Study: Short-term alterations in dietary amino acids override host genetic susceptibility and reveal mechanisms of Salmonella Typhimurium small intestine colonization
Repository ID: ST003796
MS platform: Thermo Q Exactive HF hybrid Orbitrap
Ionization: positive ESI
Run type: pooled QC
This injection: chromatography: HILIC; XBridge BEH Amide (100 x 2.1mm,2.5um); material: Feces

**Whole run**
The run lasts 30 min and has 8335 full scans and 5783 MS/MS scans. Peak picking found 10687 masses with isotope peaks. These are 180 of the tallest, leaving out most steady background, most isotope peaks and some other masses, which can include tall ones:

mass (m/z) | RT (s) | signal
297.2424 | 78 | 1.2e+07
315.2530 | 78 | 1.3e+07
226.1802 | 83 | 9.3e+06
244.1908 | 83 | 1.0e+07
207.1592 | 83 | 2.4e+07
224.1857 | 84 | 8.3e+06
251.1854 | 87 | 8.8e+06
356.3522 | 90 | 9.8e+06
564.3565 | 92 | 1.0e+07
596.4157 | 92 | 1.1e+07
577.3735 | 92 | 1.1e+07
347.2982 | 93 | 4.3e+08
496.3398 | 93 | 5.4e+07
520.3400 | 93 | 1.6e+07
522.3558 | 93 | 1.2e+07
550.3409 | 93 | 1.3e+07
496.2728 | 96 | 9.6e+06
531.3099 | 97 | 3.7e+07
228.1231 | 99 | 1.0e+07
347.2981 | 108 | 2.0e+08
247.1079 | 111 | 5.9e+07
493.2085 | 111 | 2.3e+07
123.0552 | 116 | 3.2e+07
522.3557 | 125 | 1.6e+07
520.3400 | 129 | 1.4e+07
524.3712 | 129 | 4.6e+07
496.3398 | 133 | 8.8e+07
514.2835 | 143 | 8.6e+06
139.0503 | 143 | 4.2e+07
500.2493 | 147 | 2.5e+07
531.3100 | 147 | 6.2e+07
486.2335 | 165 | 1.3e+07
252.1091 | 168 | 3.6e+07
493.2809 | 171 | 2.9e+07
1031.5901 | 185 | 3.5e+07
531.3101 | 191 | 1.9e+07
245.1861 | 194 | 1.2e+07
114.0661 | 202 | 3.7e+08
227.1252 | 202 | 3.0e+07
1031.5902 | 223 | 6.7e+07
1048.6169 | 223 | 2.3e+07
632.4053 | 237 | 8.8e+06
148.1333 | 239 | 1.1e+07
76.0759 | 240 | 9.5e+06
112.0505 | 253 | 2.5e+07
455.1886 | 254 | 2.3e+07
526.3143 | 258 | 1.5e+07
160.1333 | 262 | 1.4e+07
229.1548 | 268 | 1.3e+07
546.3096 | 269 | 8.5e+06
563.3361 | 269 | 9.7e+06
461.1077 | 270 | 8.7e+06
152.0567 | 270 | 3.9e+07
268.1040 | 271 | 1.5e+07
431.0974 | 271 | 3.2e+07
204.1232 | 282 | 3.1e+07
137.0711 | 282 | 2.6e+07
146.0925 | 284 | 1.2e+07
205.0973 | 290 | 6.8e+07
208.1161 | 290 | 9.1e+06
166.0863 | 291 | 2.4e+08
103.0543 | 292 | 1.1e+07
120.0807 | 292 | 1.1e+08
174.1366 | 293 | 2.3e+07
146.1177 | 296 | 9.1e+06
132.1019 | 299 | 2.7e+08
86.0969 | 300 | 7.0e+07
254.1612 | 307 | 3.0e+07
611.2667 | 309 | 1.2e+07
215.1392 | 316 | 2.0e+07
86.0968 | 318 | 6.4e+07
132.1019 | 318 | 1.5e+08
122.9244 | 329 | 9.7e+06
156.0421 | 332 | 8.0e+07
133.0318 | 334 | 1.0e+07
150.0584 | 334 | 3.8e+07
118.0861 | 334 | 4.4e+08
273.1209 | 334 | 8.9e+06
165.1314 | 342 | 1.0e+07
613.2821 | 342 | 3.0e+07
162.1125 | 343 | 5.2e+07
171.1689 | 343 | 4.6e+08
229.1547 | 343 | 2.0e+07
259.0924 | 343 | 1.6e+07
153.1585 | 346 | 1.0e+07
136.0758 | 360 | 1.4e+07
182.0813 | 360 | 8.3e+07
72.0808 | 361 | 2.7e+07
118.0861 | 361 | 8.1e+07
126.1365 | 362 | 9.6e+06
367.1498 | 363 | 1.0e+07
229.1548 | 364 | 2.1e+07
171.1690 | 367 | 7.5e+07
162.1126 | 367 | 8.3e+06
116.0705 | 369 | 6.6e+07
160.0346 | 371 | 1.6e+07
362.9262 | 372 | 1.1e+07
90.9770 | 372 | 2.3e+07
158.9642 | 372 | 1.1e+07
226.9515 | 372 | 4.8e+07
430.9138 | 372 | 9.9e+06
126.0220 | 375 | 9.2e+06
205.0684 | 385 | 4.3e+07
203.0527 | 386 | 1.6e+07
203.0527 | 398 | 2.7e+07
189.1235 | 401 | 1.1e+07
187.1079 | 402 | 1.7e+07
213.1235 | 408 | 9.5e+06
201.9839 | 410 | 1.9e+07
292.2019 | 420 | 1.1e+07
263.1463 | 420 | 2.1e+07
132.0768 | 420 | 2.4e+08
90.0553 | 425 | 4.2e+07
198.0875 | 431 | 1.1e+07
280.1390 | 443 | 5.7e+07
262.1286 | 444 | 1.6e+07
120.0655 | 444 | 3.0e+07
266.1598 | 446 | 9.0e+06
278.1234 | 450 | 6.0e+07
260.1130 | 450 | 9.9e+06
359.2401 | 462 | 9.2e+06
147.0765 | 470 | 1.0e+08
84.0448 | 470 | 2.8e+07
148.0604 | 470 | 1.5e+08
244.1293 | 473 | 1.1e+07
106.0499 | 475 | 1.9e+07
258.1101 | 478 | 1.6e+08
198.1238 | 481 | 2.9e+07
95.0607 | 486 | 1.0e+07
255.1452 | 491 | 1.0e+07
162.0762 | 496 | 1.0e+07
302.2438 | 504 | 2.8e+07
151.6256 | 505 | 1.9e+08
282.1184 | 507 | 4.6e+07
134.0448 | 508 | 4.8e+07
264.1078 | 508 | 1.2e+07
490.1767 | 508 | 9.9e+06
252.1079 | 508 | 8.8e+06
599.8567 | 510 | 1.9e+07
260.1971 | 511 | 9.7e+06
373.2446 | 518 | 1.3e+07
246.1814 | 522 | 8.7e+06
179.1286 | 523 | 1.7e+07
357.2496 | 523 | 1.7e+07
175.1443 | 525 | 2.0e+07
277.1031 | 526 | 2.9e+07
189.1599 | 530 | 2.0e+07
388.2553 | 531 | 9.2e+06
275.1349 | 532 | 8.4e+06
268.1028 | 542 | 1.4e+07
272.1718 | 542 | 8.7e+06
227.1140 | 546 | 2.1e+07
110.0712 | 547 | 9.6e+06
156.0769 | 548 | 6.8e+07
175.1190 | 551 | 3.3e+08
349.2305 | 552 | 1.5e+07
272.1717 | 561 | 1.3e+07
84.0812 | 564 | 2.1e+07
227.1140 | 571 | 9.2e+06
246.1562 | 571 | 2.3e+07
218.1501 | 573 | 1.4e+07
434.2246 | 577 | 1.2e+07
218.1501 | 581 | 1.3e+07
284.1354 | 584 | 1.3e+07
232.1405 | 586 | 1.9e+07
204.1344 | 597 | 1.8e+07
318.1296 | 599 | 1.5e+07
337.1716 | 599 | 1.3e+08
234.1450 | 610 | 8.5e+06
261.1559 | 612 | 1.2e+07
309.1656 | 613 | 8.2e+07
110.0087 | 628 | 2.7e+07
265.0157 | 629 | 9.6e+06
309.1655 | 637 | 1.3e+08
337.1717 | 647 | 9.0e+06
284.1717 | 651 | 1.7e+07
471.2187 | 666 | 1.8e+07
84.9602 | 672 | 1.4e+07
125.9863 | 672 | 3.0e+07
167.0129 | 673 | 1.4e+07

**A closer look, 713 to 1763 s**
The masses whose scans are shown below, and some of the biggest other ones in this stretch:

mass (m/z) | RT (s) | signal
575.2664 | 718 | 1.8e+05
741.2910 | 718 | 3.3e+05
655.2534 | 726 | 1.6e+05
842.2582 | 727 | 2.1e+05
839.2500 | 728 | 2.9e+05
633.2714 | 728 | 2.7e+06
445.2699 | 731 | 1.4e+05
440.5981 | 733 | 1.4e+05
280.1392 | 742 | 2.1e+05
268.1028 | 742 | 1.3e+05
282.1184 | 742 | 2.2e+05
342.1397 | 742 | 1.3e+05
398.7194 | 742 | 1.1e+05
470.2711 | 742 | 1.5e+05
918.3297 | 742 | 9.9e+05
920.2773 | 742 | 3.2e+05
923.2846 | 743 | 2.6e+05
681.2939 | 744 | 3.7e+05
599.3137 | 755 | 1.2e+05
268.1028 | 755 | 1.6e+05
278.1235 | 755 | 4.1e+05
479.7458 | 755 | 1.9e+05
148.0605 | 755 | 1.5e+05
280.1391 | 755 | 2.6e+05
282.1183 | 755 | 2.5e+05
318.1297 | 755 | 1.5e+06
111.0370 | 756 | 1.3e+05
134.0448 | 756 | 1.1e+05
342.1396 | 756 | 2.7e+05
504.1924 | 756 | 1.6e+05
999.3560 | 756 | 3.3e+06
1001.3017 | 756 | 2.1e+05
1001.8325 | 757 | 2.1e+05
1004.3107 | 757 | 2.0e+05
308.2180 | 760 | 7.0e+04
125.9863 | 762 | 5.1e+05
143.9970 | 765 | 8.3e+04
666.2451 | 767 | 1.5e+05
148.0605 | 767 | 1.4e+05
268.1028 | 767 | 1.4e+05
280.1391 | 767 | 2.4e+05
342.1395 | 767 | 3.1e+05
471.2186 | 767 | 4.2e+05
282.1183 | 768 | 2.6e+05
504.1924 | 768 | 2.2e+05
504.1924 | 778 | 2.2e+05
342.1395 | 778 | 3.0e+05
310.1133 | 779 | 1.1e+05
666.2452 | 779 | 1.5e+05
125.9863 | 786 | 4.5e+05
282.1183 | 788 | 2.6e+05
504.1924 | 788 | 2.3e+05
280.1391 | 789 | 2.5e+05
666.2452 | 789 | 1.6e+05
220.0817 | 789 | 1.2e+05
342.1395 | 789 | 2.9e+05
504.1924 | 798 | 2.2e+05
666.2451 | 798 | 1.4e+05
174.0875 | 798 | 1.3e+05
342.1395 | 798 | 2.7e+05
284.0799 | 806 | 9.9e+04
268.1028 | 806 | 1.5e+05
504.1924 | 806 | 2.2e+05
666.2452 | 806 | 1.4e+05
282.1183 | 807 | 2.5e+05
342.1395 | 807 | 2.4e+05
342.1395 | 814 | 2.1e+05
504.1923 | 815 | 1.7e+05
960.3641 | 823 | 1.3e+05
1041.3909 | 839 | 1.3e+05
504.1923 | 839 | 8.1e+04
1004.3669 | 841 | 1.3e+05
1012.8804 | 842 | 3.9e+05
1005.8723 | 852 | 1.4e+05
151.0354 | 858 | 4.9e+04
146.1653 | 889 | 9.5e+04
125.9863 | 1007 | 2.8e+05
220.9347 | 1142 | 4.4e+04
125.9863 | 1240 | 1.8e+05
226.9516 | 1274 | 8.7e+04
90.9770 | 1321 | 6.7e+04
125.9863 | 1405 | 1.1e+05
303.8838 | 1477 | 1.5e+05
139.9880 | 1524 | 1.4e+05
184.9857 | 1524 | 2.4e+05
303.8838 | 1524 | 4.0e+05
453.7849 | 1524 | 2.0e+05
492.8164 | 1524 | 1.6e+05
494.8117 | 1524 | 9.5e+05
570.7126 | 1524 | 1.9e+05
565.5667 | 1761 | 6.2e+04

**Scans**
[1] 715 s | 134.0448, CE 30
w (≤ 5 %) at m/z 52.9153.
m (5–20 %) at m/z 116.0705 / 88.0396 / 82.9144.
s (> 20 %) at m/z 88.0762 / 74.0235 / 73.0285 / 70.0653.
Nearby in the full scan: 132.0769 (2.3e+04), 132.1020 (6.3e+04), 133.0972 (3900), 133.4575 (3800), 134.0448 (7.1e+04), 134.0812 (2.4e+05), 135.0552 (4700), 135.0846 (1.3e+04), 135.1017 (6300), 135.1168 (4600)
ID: [M+H]+ of C4H7NO4; best candidate, uncertain: Aspartic acid, NC(CC(=O)O)C(=O)O. Likely class: Carboxylic acids and derivatives. The spectrum may be mixed.
Structure candidates for C4H7NO4 [M+H]+, most likely first:
  Aspartic acid, NC(CC(=O)O)C(=O)O (63%)
  none of these (37%)
Peak assignments:
  73.0285: C3H5O2+ (loss of CH3NO2)
  74.0235: C2H4NO2+ (loss of C2H4O2)
  88.0396: C3H6NO2+ (loss of CH2O2)

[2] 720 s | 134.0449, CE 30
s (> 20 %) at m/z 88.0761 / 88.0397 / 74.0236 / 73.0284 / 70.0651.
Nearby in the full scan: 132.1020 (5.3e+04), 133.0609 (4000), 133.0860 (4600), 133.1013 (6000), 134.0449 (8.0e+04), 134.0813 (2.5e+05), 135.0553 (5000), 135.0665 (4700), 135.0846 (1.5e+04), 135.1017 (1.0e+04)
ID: [M+H]+ of C4H7NO4; best candidate, uncertain: Aspartic acid, NC(CC(=O)O)C(=O)O. The spectrum may be mixed.
Structure candidates for C4H7NO4 [M+H]+, most likely first:
  Aspartic acid, NC(CC(=O)O)C(=O)O (63%)
  none of these (37%)
Peak assignments:
  73.0284: C3H5O2+ (loss of CH3NO2)
  74.0236: C2H4NO2+ (loss of C2H4O2)
  88.0397: C3H6NO2+ (loss of CH2O2)

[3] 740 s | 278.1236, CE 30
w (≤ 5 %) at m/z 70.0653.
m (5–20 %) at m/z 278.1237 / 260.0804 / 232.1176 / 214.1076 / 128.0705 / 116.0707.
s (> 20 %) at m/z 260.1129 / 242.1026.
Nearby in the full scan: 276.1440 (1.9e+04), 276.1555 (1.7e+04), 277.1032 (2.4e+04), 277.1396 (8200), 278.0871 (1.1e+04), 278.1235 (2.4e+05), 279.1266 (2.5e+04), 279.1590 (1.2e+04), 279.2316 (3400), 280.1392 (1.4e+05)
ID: C11H20NO7+; most likely C11H19NO7 as [M+H]+. No structure assigned.
Structure candidates for C11H19NO7 [M+H]+, most likely first:
  N-(1-Deoxy-1-fructosyl)proline, O=C(O)C1CCCN1CC1(O)OC(CO)C(O)C1O (18%)
  O=C(O)C1CCCN1CC1(O)OCC(O)C(O)C1O (16%)
  O=C(OCC1OC(O)C(O)C(O)C1O)C1CCCN1 (4%)
  O=CC(O)C(O)C(O)C(O)CN1CCCC1C(=O)O (in silico) (4%)
  none of these (58%)
Peak assignments:
  70.0653: C4H8N+
  116.0707: C5H10NO2+
  128.0705: C6H10NO2+
  214.1076: C10H16NO4+ (loss of CH2O2 + H2O)
  232.1176: C10H18NO5+ (loss of CH2O2)
  242.1026: C11H16NO5+ (loss of 2 H2O)
  260.1129: C11H18NO6+ (loss of H2O)
  278.1237: precursor

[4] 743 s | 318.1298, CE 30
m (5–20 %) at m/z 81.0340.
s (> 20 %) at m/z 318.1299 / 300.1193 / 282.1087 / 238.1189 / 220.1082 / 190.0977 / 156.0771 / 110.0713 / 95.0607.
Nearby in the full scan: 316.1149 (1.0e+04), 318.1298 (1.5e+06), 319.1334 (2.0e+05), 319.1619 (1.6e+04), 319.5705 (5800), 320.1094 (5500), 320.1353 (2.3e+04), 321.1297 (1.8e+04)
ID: C12H20N3O7+; most likely C12H19N3O7 as [M+H]+. No structure assigned.
Structure candidates for C12H19N3O7 [M+H]+, most likely first:
  <small>D</small>-Fructose-<small>L</small>-histidine, O=C(O)C(Cc1cnc[nH]1)NCC(=O)C(O)C(O)C(O)CO (20%)
  N-(1-Deoxy-1-fructosyl)histidine, O=C(O)C(Cc1c[nH]cn1)NCC1(O)OC(CO)C(O)C1O (12%)
  O=C(O)C(Cc1cnc[nH]1)NCC1(O)OCC(O)C(O)C1O (5%)
  none of these (63%)
Peak assignments:
  81.0340: C5H5O+
  95.0607: C5H7N2+
  110.0713: C5H8N3+
  156.0771: C6H10N3O2+
  190.0977: C10H12N3O+
  220.1082: C11H14N3O2+
  238.1189: C11H16N3O3+ (loss of CH4O4)
  282.1087: C12H16N3O5+ (loss of 2 H2O)
  300.1193: C12H18N3O6+ (loss of H2O)
  318.1299: precursor

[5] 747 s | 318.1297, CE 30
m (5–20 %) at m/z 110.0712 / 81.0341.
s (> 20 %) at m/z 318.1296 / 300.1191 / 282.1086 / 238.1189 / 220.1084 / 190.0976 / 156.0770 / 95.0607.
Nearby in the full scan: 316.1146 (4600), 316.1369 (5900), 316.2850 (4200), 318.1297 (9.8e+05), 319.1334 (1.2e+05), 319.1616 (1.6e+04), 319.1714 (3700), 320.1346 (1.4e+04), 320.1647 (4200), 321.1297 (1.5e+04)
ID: C12H20N3O7+; most likely C12H19N3O7 as [M+H]+. No structure assigned.
Structure candidates for C12H19N3O7 [M+H]+, most likely first:
  <small>D</small>-Fructose-<small>L</small>-histidine, O=C(O)C(Cc1cnc[nH]1)NCC(=O)C(O)C(O)C(O)CO (20%)
  N-(1-Deoxy-1-fructosyl)histidine, O=C(O)C(Cc1c[nH]cn1)NCC1(O)OC(CO)C(O)C1O (12%)
  O=C(O)C(Cc1cnc[nH]1)NCC1(O)OCC(O)C(O)C1O (5%)
  none of these (63%)
Peak assignments:
  81.0341: C5H5O+
  95.0607: C5H7N2+
  110.0712: C5H8N3+
  156.0770: C6H10N3O2+
  190.0976: C10H12N3O+
  220.1084: C11H14N3O2+
  238.1189: C11H16N3O3+ (loss of CH4O4)
  282.1086: C12H16N3O5+ (loss of 2 H2O)
  300.1191: C12H18N3O6+ (loss of H2O)
  318.1296: precursor

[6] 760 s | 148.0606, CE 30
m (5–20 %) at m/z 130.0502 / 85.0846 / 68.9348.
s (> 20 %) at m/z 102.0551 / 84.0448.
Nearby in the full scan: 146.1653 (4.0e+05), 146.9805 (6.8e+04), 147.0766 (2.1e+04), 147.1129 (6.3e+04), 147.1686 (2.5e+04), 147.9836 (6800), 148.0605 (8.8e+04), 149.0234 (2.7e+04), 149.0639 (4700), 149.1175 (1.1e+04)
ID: Likely glutamic acid, NC(CCC(=O)O)C(=O)O or a close isomer (C5H9NO4, [M+H]+).
Structure candidates for C5H9NO4 [M+H]+, most likely first:
  glutamic acid, NC(CCC(=O)O)C(=O)O (36%)
  none of these (64%)
Peak assignments:
  84.0448: C4H6NO+ (loss of CH2O2 + H2O)
  102.0551: C4H8NO2+ (loss of CH2O2)
  130.0502: C5H8NO3+ (loss of H2O)

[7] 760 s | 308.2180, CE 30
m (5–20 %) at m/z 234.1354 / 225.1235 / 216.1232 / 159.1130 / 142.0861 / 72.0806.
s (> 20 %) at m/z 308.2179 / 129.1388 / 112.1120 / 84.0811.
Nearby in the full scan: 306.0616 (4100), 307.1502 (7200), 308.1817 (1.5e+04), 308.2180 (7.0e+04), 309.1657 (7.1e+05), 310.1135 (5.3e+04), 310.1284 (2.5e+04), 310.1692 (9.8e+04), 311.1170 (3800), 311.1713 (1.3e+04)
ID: C13H30N3O5+; most likely C13H29N3O5 as [M+H]+. No structure assigned. Likely class: Organooxygen compounds.
Structure candidates for C13H29N3O5 [M+H]+, most likely first:
  NCCCNCCCCNCC(=O)C(O)C(O)C(O)CO (in silico) (13%)
  NCCCNCCCCNCC1(O)OCC(O)C(O)C1O (in silico) (5%)
  none of these (82%)
Peak assignments:
  72.0806: C4H10N+
  84.0811: C5H10N+
  112.1120: C7H14N+
  129.1388: C7H17N2+
  142.0861: C7H12NO2+
  159.1130: C7H15N2O2+
  216.1232: C10H18NO4+
  308.2179: precursor

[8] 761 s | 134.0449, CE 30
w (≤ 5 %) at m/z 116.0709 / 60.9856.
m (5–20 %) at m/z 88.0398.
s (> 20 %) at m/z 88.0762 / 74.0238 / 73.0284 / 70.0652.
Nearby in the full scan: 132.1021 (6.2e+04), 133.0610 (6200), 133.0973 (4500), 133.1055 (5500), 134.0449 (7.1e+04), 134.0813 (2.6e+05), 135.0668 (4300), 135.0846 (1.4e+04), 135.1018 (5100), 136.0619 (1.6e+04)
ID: [M+H]+ of C4H7NO4; best candidate, uncertain: Aspartic acid, NC(CC(=O)O)C(=O)O. The spectrum may be mixed.
Structure candidates for C4H7NO4 [M+H]+, most likely first:
  Aspartic acid, NC(CC(=O)O)C(=O)O (63%)
  none of these (37%)
Peak assignments:
  73.0284: C3H5O2+ (loss of CH3NO2)
  74.0238: C2H4NO2+ (loss of C2H4O2)
  88.0398: C3H6NO2+ (loss of CH2O2)

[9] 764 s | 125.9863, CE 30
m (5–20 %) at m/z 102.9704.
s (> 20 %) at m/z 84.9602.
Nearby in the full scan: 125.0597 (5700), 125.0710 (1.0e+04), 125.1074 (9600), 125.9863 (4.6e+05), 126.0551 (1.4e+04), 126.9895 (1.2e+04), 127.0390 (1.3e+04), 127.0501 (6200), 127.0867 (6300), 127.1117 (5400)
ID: Probably not a sample metabolite as such: calcium adduct ion, CaC3H4NO2+.

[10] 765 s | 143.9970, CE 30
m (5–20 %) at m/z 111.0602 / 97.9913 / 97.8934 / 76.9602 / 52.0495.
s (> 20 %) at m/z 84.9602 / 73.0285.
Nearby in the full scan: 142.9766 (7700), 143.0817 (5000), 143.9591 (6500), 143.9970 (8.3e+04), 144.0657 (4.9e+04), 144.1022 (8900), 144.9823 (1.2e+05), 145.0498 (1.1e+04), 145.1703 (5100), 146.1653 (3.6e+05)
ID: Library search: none. Formula: undetermined. Mass differences fit CH2O2 to 97.9913.

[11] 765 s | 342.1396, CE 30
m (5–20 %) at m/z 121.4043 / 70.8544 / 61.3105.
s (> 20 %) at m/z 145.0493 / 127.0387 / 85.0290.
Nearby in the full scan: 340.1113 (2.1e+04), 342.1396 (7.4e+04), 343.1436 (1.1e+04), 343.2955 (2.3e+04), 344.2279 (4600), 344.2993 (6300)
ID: C12H24NO10+; most likely C12H20O10 as [M+NH4]+. No structure assigned.
Structure candidates for C12H20O10 [M+NH4]+, most likely first:
  bis-fructose 2',1:2,1'-dianhydride, OCC1OC2(COC3(CO2)OC(CO)C(O)C3O)C(O)C1O (11%)
  OCC1OC(O)C(O)C(O)C1OC1OC2COC(C2O)C1O (10%)
  OCC1OC2OCC3(OCC(O)C(O)C3O)OC2C(O)C1O (10%)
  OCC1OC2OC3C(OC(CO)C(O)C3O)OC2C(O)C1O (10%)
  OCC1OC2OCC3(OC(CO)C(O)C3O)OC2C(O)C1O (9%)
  none of these (50%)
Peak assignments:
  85.0290: C4H5O2+
  127.0387: C6H7O3+
  145.0493: C6H9O4+

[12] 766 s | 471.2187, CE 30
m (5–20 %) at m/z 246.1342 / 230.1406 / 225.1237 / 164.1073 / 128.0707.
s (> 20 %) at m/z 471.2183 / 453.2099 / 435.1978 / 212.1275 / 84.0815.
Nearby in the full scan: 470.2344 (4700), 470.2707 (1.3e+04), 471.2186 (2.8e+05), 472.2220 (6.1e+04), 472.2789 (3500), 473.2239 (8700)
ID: Composition C18H35N2O12+; not identified further.
Peak assignments:
  84.0815: C5H10N+
  128.0707: C6H10NO2+
  164.1073: C10H14NO+
  212.1275: C11H18NO3+
  225.1237: C11H17N2O3+
  230.1406: C14H18N2O+•
  246.1342: C11H20NO5+
  435.1978: C18H31N2O10+ (loss of 2 H2O)
  471.2183: precursor

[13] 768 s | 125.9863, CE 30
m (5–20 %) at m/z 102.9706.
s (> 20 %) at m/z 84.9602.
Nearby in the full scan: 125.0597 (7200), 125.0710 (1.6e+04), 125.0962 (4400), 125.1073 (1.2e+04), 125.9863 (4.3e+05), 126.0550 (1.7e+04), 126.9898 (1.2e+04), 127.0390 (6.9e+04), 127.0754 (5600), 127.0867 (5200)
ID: Probably not a sample metabolite as such: calcium adduct ion, CaC3H4NO2+.

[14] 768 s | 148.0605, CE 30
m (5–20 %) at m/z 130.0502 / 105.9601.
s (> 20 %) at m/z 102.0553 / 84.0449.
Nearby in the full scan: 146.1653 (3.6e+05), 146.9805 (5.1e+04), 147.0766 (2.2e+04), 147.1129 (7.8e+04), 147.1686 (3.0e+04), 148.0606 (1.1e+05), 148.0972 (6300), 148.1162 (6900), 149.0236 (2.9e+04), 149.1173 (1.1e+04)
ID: Likely glutamic acid, NC(CCC(=O)O)C(=O)O or a close isomer (C5H9NO4, [M+H]+). Likely class: Carboxylic acids and derivatives.
Structure candidates for C5H9NO4 [M+H]+, most likely first:
  glutamic acid, NC(CCC(=O)O)C(=O)O (36%)
  none of these (64%)
Peak assignments:
  84.0449: C4H6NO+ (loss of CH2O2 + H2O)
  102.0553: C4H8NO2+ (loss of CH2O2)
  130.0502: C5H8NO3+ (loss of H2O)

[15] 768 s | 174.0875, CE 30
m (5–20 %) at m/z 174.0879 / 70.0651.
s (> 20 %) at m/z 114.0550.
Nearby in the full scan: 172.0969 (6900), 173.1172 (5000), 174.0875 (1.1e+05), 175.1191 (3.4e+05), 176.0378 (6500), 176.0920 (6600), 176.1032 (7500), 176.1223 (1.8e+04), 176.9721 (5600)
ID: C6H12N3O3+; most likely C6H11N3O3 as [M+H]+. No structure assigned.
Structure candidates for C6H11N3O3 [M+H]+, most likely first:
  2-oxoarginine, N=C(N)NCCCC(=O)C(=O)O (12%)
  2-(2-oxo-1,3-oxazolidin-3-yl)propanehydrazide, CC(C(=O)NN)N1CCOC1=O (3%)
  none of these (85%)
Peak assignments:
  70.0651: C4H8N+
  114.0550: C5H8NO2+ (loss of CH4N2O)
  174.0879: precursor

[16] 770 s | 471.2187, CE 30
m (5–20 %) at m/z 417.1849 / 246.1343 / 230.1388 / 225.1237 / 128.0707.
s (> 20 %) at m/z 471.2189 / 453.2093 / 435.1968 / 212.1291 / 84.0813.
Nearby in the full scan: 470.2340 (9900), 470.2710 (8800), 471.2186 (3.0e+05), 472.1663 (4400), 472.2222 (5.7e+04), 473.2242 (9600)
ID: [M+H]+ of C18H34N2O12; a weak lead is O=C(O)C(CCCCNCC(=O)C(O)C(O)C(O)CO)NCC(=O)C(O)C(O)C(O)CO or something close to it.
Structure candidates for C18H34N2O12 [M+H]+, most likely first:
  O=C(O)C(CCCCNCC(=O)C(O)C(O)C(O)CO)NCC(=O)C(O)C(O)C(O)CO (19%)
  NC(CCCCNCC1(O)OCC(O)C(OC2OC(CO)C(O)C(O)C2O)C1O)C(=O)O (12%)
  NC(CCCCNCC(=O)C(O)C(OC1OC(CO)C(O)C(O)C1O)C(O)CO)C(=O)O (8%)
  none of these (61%)
Peak assignments:
  84.0813: C5H10N+
  128.0707: C6H10NO2+
  212.1291: C11H18NO3+
  225.1237: C11H17N2O3+
  230.1388: C11H20NO4+
  246.1343: C11H20NO5+
  435.1968: C18H31N2O10+ (loss of 2 H2O)
  453.2093: C18H33N2O11+ (loss of H2O)
  471.2189: precursor

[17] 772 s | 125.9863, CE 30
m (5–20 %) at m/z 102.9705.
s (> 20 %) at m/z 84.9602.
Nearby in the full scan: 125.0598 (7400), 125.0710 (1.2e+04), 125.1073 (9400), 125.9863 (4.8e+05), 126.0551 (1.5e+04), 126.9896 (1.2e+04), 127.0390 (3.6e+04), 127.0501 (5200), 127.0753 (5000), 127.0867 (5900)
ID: Probably not a sample metabolite as such: calcium adduct ion, CaC3H4NO2+.

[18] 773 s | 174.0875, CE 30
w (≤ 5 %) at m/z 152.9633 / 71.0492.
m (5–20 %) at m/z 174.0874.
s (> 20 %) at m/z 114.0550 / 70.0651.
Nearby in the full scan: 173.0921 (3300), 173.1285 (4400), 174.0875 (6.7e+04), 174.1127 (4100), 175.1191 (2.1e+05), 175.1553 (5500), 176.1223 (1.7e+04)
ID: [M+H]+ of C6H11N3O3; best candidate, uncertain: 2-oxoarginine, N=C(N)NCCCC(=O)C(=O)O.
Structure candidates for C6H11N3O3 [M+H]+, most likely first:
  2-oxoarginine, N=C(N)NCCCC(=O)C(=O)O (69%)
  none of these (31%)
Peak assignments:
  70.0651: C4H8N+
  71.0492: C4H7O+
  114.0550: C5H8NO2+ (loss of CH4N2O)
  174.0874: precursor

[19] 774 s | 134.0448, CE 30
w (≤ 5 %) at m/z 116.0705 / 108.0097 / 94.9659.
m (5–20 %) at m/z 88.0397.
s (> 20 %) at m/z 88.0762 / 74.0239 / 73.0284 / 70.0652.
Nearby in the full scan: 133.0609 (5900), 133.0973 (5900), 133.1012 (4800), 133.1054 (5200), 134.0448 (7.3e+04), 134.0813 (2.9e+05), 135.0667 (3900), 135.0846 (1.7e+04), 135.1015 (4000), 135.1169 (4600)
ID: [M+H]+ of C4H7NO4; best candidate, uncertain: Aspartic acid, NC(CC(=O)O)C(=O)O. The spectrum may be mixed.
Structure candidates for C4H7NO4 [M+H]+, most likely first:
  Aspartic acid, NC(CC(=O)O)C(=O)O (63%)
  none of these (37%)
Peak assignments:
  73.0284: C3H5O2+ (loss of CH3NO2)
  74.0239: C2H4NO2+ (loss of C2H4O2)
  88.0397: C3H6NO2+ (loss of CH2O2)

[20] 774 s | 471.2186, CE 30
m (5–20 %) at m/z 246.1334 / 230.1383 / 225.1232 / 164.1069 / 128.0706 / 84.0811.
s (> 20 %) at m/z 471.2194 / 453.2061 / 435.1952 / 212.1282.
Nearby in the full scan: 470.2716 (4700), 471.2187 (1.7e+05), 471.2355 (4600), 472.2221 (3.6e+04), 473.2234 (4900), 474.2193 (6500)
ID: Composition C18H35N2O12+; not identified further.
Peak assignments:
  84.0811: C5H10N+
  128.0706: C6H10NO2+
  164.1069: C10H14NO+
  212.1282: C11H18NO3+
  225.1232: C11H17N2O3+
  230.1383: C11H20NO4+
  246.1334: C11H20NO5+
  471.2194: precursor

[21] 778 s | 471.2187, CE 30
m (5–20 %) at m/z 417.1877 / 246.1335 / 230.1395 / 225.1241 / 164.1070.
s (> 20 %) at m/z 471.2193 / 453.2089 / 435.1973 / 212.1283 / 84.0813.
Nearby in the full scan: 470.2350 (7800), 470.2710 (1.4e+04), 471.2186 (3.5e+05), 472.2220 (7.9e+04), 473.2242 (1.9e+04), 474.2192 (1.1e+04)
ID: [M+H]+ of C18H34N2O12; a weak lead is O=C(O)C(CCCCNCC(=O)C(O)C(O)C(O)CO)NCC(=O)C(O)C(O)C(O)CO or something close to it.
Structure candidates for C18H34N2O12 [M+H]+, most likely first:
  O=C(O)C(CCCCNCC(=O)C(O)C(O)C(O)CO)NCC(=O)C(O)C(O)C(O)CO (19%)
  NC(CCCCNCC1(O)OCC(O)C(OC2OC(CO)C(O)C(O)C2O)C1O)C(=O)O (12%)
  NC(CCCCNCC(=O)C(O)C(OC1OC(CO)C(O)C(O)C1O)C(O)CO)C(=O)O (8%)
  none of these (61%)
Peak assignments:
  84.0813: C5H10N+
  164.1070: C10H14NO+
  212.1283: C11H18NO3+
  225.1241: C11H17N2O3+
  230.1395: C11H20NO4+
  246.1335: C11H20NO5+
  417.1877: C18H29N2O9+ (loss of 3 H2O)
  435.1973: C18H31N2O10+ (loss of 2 H2O)
  453.2089: C18H33N2O11+ (loss of H2O)
  471.2193: precursor

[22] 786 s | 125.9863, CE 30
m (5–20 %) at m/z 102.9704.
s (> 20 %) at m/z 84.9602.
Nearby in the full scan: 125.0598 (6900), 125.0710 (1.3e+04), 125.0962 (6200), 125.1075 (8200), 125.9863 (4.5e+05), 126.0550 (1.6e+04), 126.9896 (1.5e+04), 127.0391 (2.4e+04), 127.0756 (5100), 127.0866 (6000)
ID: Probably not a sample metabolite as such: calcium adduct ion, CaC3H4NO2+.

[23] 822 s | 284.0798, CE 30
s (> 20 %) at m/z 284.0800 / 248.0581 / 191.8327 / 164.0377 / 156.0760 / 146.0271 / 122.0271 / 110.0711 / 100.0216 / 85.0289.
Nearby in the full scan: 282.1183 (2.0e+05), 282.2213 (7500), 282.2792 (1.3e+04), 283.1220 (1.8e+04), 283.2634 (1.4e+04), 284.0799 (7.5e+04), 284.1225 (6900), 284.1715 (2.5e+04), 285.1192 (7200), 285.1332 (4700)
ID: C9H18NO7S+; most likely C9H17NO7S as [M+H]+. No structure assigned.
Structure candidates for C9H17NO7S [M+H]+, most likely first:
  O=C(O)C(CS)NC1OC(CO)C(O)C(O)C1O (35%)
  O=C(O)C1CSC(C(O)C(O)C(O)C(O)CO)N1 (17%)
  S-glucosyl-cysteine, NC(CSC1OC(CO)C(O)C(O)C1O)C(=O)O (3%)
  O=CC(NC(CS)C(=O)O)C(O)C(O)C(O)CO (3%)
  none of these (42%)
Peak assignments:
  85.0289: C4H5O2+
  100.0216: C4H6NS+
  122.0271: C3H8NO2S+
  146.0271: C5H8NO2S+
  164.0377: C5H10NO3S+
  248.0581: C9H14NO5S+ (loss of 2 H2O)
  284.0800: precursor

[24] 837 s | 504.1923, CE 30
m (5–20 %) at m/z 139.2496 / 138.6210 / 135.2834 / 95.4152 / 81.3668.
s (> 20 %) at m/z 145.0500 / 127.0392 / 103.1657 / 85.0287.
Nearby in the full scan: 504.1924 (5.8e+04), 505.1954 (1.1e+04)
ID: C18H34NO15+; most likely C18H30O15 as [M+NH4]+. No structure assigned.
Peak assignments:
  85.0287: C4H5O2+
  127.0392: C6H7O3+
  145.0500: C6H9O4+

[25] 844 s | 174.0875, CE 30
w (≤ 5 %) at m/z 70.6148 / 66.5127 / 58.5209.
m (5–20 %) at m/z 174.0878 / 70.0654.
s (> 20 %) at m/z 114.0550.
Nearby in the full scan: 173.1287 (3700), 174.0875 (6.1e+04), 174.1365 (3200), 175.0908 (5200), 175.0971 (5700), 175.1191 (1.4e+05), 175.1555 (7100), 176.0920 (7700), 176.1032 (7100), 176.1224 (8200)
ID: Composition C6H12N3O3+; not identified further.
Structure candidates for C6H11N3O3 [M+H]+, most likely first:
  2-oxoarginine, N=C(N)NCCCC(=O)C(=O)O (41%)
  none of these (59%)
Peak assignments:
  70.0654: C4H8N+
  114.0550: C5H8NO2+ (loss of CH4N2O)
  174.0878: precursor

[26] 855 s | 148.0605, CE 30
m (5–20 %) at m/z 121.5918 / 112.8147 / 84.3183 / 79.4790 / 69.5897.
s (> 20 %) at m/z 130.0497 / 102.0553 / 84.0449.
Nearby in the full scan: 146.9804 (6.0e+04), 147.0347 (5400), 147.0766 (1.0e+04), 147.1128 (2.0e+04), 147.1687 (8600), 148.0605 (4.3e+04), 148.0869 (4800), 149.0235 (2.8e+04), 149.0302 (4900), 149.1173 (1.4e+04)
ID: Likely glutamic acid, NC(CCC(=O)O)C(=O)O or a close isomer (C5H9NO4, [M+H]+).
Structure candidates for C5H9NO4 [M+H]+, most likely first:
  glutamic acid, NC(CCC(=O)O)C(=O)O (37%)
  none of these (63%)
Peak assignments:
  84.0449: C4H6NO+ (loss of CH2O2 + H2O)
  102.0553: C4H8NO2+ (loss of CH2O2)
  130.0497: C5H8NO3+ (loss of H2O)

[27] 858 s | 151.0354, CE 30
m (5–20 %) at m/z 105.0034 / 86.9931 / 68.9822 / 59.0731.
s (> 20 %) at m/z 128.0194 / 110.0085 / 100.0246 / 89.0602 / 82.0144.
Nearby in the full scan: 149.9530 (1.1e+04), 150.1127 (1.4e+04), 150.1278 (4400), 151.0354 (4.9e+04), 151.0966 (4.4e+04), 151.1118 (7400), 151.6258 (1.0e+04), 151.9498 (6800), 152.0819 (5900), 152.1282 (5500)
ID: Probably not a sample metabolite as such: magnesium adduct ion, MgC5H7N2O2+. The spectrum may be mixed.

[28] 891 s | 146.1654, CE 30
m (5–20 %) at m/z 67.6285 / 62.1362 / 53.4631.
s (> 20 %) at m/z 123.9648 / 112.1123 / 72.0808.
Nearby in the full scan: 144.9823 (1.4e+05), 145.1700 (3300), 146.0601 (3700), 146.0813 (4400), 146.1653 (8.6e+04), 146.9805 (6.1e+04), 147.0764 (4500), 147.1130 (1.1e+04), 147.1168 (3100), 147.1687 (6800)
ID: Likely spermidine, NCCCCNCCCN (C7H19N3, [M+H]+). Likely class: Organonitrogen compounds.
Structure candidates for C7H19N3 [M+H]+, most likely first:
  spermidine, NCCCCNCCCN (82%)
  none of these (18%)
Peak assignments:
  72.0808: C4H10N+ (loss of C3H10N2)

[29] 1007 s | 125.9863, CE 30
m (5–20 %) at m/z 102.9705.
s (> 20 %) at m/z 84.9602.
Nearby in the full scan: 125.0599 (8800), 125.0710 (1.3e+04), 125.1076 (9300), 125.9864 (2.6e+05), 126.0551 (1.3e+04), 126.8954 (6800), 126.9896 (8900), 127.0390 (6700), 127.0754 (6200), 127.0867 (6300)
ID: Probably not a sample metabolite as such: calcium adduct ion, CaC3H4NO2+.

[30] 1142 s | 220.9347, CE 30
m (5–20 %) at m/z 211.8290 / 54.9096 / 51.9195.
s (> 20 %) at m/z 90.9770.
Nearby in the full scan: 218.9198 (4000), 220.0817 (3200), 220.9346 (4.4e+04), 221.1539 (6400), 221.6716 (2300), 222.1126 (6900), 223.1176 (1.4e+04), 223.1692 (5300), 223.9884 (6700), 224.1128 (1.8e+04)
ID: Reads as inorganic or metal-containing ion.

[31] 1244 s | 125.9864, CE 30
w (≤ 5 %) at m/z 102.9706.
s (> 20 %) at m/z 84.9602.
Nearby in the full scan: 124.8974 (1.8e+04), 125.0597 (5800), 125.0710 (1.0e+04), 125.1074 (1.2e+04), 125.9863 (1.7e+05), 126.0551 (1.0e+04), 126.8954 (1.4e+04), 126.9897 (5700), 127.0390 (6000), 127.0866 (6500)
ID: Probably not a sample metabolite as such: calcium adduct ion, CaC3H4NO2+.

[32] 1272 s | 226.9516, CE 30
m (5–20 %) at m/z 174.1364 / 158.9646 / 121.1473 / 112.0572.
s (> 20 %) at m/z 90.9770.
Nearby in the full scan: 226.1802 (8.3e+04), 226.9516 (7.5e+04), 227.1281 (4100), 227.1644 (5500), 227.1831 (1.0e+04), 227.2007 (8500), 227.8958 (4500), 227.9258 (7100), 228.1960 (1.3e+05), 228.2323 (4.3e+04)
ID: Reads as salt cluster ion.

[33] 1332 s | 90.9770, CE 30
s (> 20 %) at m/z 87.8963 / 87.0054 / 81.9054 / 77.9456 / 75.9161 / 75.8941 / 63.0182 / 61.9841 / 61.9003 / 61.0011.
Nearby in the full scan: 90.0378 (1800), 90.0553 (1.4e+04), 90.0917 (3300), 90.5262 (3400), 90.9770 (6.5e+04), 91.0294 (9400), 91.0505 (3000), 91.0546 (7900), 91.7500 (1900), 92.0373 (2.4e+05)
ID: Reads as salt cluster ion.

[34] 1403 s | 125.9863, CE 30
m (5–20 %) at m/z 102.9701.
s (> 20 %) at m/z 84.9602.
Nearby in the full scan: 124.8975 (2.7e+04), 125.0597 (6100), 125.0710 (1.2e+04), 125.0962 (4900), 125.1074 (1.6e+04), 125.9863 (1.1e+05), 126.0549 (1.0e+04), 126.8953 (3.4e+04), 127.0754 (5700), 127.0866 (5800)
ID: Reads as inorganic or metal-containing ion.

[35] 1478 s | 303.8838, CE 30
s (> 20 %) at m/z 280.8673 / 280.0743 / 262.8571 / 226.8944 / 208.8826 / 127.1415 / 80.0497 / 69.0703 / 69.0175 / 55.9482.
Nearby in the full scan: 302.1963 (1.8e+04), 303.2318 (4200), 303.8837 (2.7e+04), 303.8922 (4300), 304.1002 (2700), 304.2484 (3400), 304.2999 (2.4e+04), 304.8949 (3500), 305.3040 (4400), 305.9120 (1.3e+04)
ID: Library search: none. Formula: undetermined. Fragments with one fitting formula: 80.0497 C5H6N+, 69.0703 C5H9+. The spectrum may be mixed.

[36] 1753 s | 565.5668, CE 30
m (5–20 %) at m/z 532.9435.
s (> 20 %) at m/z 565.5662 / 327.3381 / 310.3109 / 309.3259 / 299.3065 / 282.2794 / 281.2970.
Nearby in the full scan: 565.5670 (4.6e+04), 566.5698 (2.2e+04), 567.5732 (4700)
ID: Likely N-[2-(hexadecanoylamino)ethyl]octadecanamide, CCCCCCCCCCCCCCCCCC(=O)NCCNC(=O)CCCCCCCCCCCCCCC or a close isomer (C36H72N2O2, [M+H]+).
Peak assignments:
  282.2794: C18H36NO+
  299.3065: C18H39N2O+
  309.3259: C20H41N2+
  310.3109: C20H40NO+
  327.3381: C20H43N2O+
  565.5662: precursor

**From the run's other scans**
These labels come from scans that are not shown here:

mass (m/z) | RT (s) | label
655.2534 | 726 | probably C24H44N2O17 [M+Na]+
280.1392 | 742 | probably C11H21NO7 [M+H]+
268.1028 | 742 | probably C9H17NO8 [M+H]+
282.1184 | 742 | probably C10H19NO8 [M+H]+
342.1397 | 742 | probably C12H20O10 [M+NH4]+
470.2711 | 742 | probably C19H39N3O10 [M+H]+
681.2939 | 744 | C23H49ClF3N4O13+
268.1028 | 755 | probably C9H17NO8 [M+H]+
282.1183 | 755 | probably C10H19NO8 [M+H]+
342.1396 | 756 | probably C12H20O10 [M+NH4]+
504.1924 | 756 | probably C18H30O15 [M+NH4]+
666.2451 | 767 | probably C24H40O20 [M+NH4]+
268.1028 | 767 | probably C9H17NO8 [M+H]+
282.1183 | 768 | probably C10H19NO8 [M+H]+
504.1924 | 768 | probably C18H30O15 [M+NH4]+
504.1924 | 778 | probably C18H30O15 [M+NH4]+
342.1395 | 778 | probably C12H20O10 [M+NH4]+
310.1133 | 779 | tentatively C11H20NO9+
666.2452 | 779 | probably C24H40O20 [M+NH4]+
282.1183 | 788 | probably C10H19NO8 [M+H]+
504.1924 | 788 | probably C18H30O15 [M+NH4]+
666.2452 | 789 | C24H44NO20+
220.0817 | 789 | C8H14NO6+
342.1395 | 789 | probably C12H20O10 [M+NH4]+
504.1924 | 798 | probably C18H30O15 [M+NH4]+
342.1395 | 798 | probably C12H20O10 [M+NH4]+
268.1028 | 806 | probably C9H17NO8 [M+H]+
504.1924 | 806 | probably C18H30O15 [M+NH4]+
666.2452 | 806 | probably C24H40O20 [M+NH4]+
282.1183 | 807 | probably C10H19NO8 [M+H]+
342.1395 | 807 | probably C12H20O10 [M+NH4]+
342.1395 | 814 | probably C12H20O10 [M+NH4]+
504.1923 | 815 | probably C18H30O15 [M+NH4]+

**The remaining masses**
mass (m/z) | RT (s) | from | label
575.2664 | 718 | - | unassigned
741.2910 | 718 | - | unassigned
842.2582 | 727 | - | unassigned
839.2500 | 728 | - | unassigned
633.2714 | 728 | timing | probably [M+H]+ of the molecule that gives 655.2534 (C24H44N2O17)
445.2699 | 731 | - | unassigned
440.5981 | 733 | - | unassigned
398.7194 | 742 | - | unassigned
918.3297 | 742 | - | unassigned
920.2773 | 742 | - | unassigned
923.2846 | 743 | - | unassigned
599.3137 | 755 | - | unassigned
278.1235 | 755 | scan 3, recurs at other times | probably C11H19NO7 [M+H]+ (perhaps background, or a peak's tail)
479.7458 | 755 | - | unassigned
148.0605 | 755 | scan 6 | likely glutamic acid or an isomer, C5H9NO4 [M+H]+
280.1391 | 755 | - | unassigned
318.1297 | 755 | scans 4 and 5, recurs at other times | probably C12H19N3O7 [M+H]+ (perhaps background, or a peak's tail)
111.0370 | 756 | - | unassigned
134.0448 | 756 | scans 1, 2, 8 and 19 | tentatively Aspartic acid, C4H7NO4 [M+H]+ (the spectrum may be mixed)
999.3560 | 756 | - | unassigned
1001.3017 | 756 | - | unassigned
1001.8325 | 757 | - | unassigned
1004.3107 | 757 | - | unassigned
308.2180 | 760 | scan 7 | probably C13H29N3O5 [M+H]+
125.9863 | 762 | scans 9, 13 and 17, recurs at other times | probably a calcium adduct ion (perhaps background, or a peak's tail)
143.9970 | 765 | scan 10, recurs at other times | unassigned (perhaps background, or a peak's tail)
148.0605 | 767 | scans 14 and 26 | likely glutamic acid or an isomer, C5H9NO4 [M+H]+
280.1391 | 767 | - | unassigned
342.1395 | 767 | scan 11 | probably C12H20O10 [M+NH4]+
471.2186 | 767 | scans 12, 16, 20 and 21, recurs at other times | tentatively O=C(O)C(CCCCNCC(=O)C(O)C(O)C(O)CO)NCC(=O)C(O)C(O)C(O)CO or an isomer, C18H34N2O12 [M+H]+ (perhaps background, or a peak's tail)
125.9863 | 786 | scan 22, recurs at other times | probably a calcium adduct ion (perhaps background, or a peak's tail)
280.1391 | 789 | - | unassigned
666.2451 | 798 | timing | probably [2M+NH4]+ of the molecule that gives 342.1395 (C12H20O10)
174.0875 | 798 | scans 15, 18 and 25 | tentatively 2-oxoarginine, C6H11N3O3 [M+H]+
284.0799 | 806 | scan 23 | probably C9H17NO7S [M+H]+
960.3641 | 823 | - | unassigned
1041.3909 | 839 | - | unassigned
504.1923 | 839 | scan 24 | probably C18H30O15 [M+NH4]+
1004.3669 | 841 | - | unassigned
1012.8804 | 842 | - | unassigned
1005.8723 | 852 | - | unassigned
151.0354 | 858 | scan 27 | probably a magnesium adduct ion
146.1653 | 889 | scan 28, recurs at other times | likely spermidine, C7H19N3 [M+H]+ (perhaps background, or a peak's tail)
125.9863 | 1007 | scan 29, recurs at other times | probably a calcium adduct ion (perhaps background, or a peak's tail)
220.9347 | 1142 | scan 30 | probably an inorganic or metal-containing ion
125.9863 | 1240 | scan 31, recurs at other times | probably a calcium adduct ion (perhaps background, or a peak's tail)
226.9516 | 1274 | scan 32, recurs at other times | probably a salt cluster ion (perhaps background, or a peak's tail)
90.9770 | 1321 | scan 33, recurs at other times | probably a salt cluster ion (perhaps background, or a peak's tail)
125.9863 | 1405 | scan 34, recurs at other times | probably an inorganic or metal-containing ion (perhaps background, or a peak's tail)
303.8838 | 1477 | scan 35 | unassigned
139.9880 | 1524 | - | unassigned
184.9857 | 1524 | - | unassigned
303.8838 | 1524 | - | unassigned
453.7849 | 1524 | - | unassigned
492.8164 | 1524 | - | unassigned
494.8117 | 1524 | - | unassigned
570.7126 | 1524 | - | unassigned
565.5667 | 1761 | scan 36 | likely N-[2-(hexadecanoylamino)ethyl]octadecanamide or an isomer, C36H72N2O2 [M+H]+, usually a lab contaminant

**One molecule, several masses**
- At 726 s, 2 masses probably come from one molecule, C24H44N2O17: 655.2534 [M+Na]+ and 633.2714 [M+H]+.
- At 798 s, 2 masses probably come from one molecule, C12H20O10: 342.1395 [M+NH4]+ and 666.2451 [2M+NH4]+.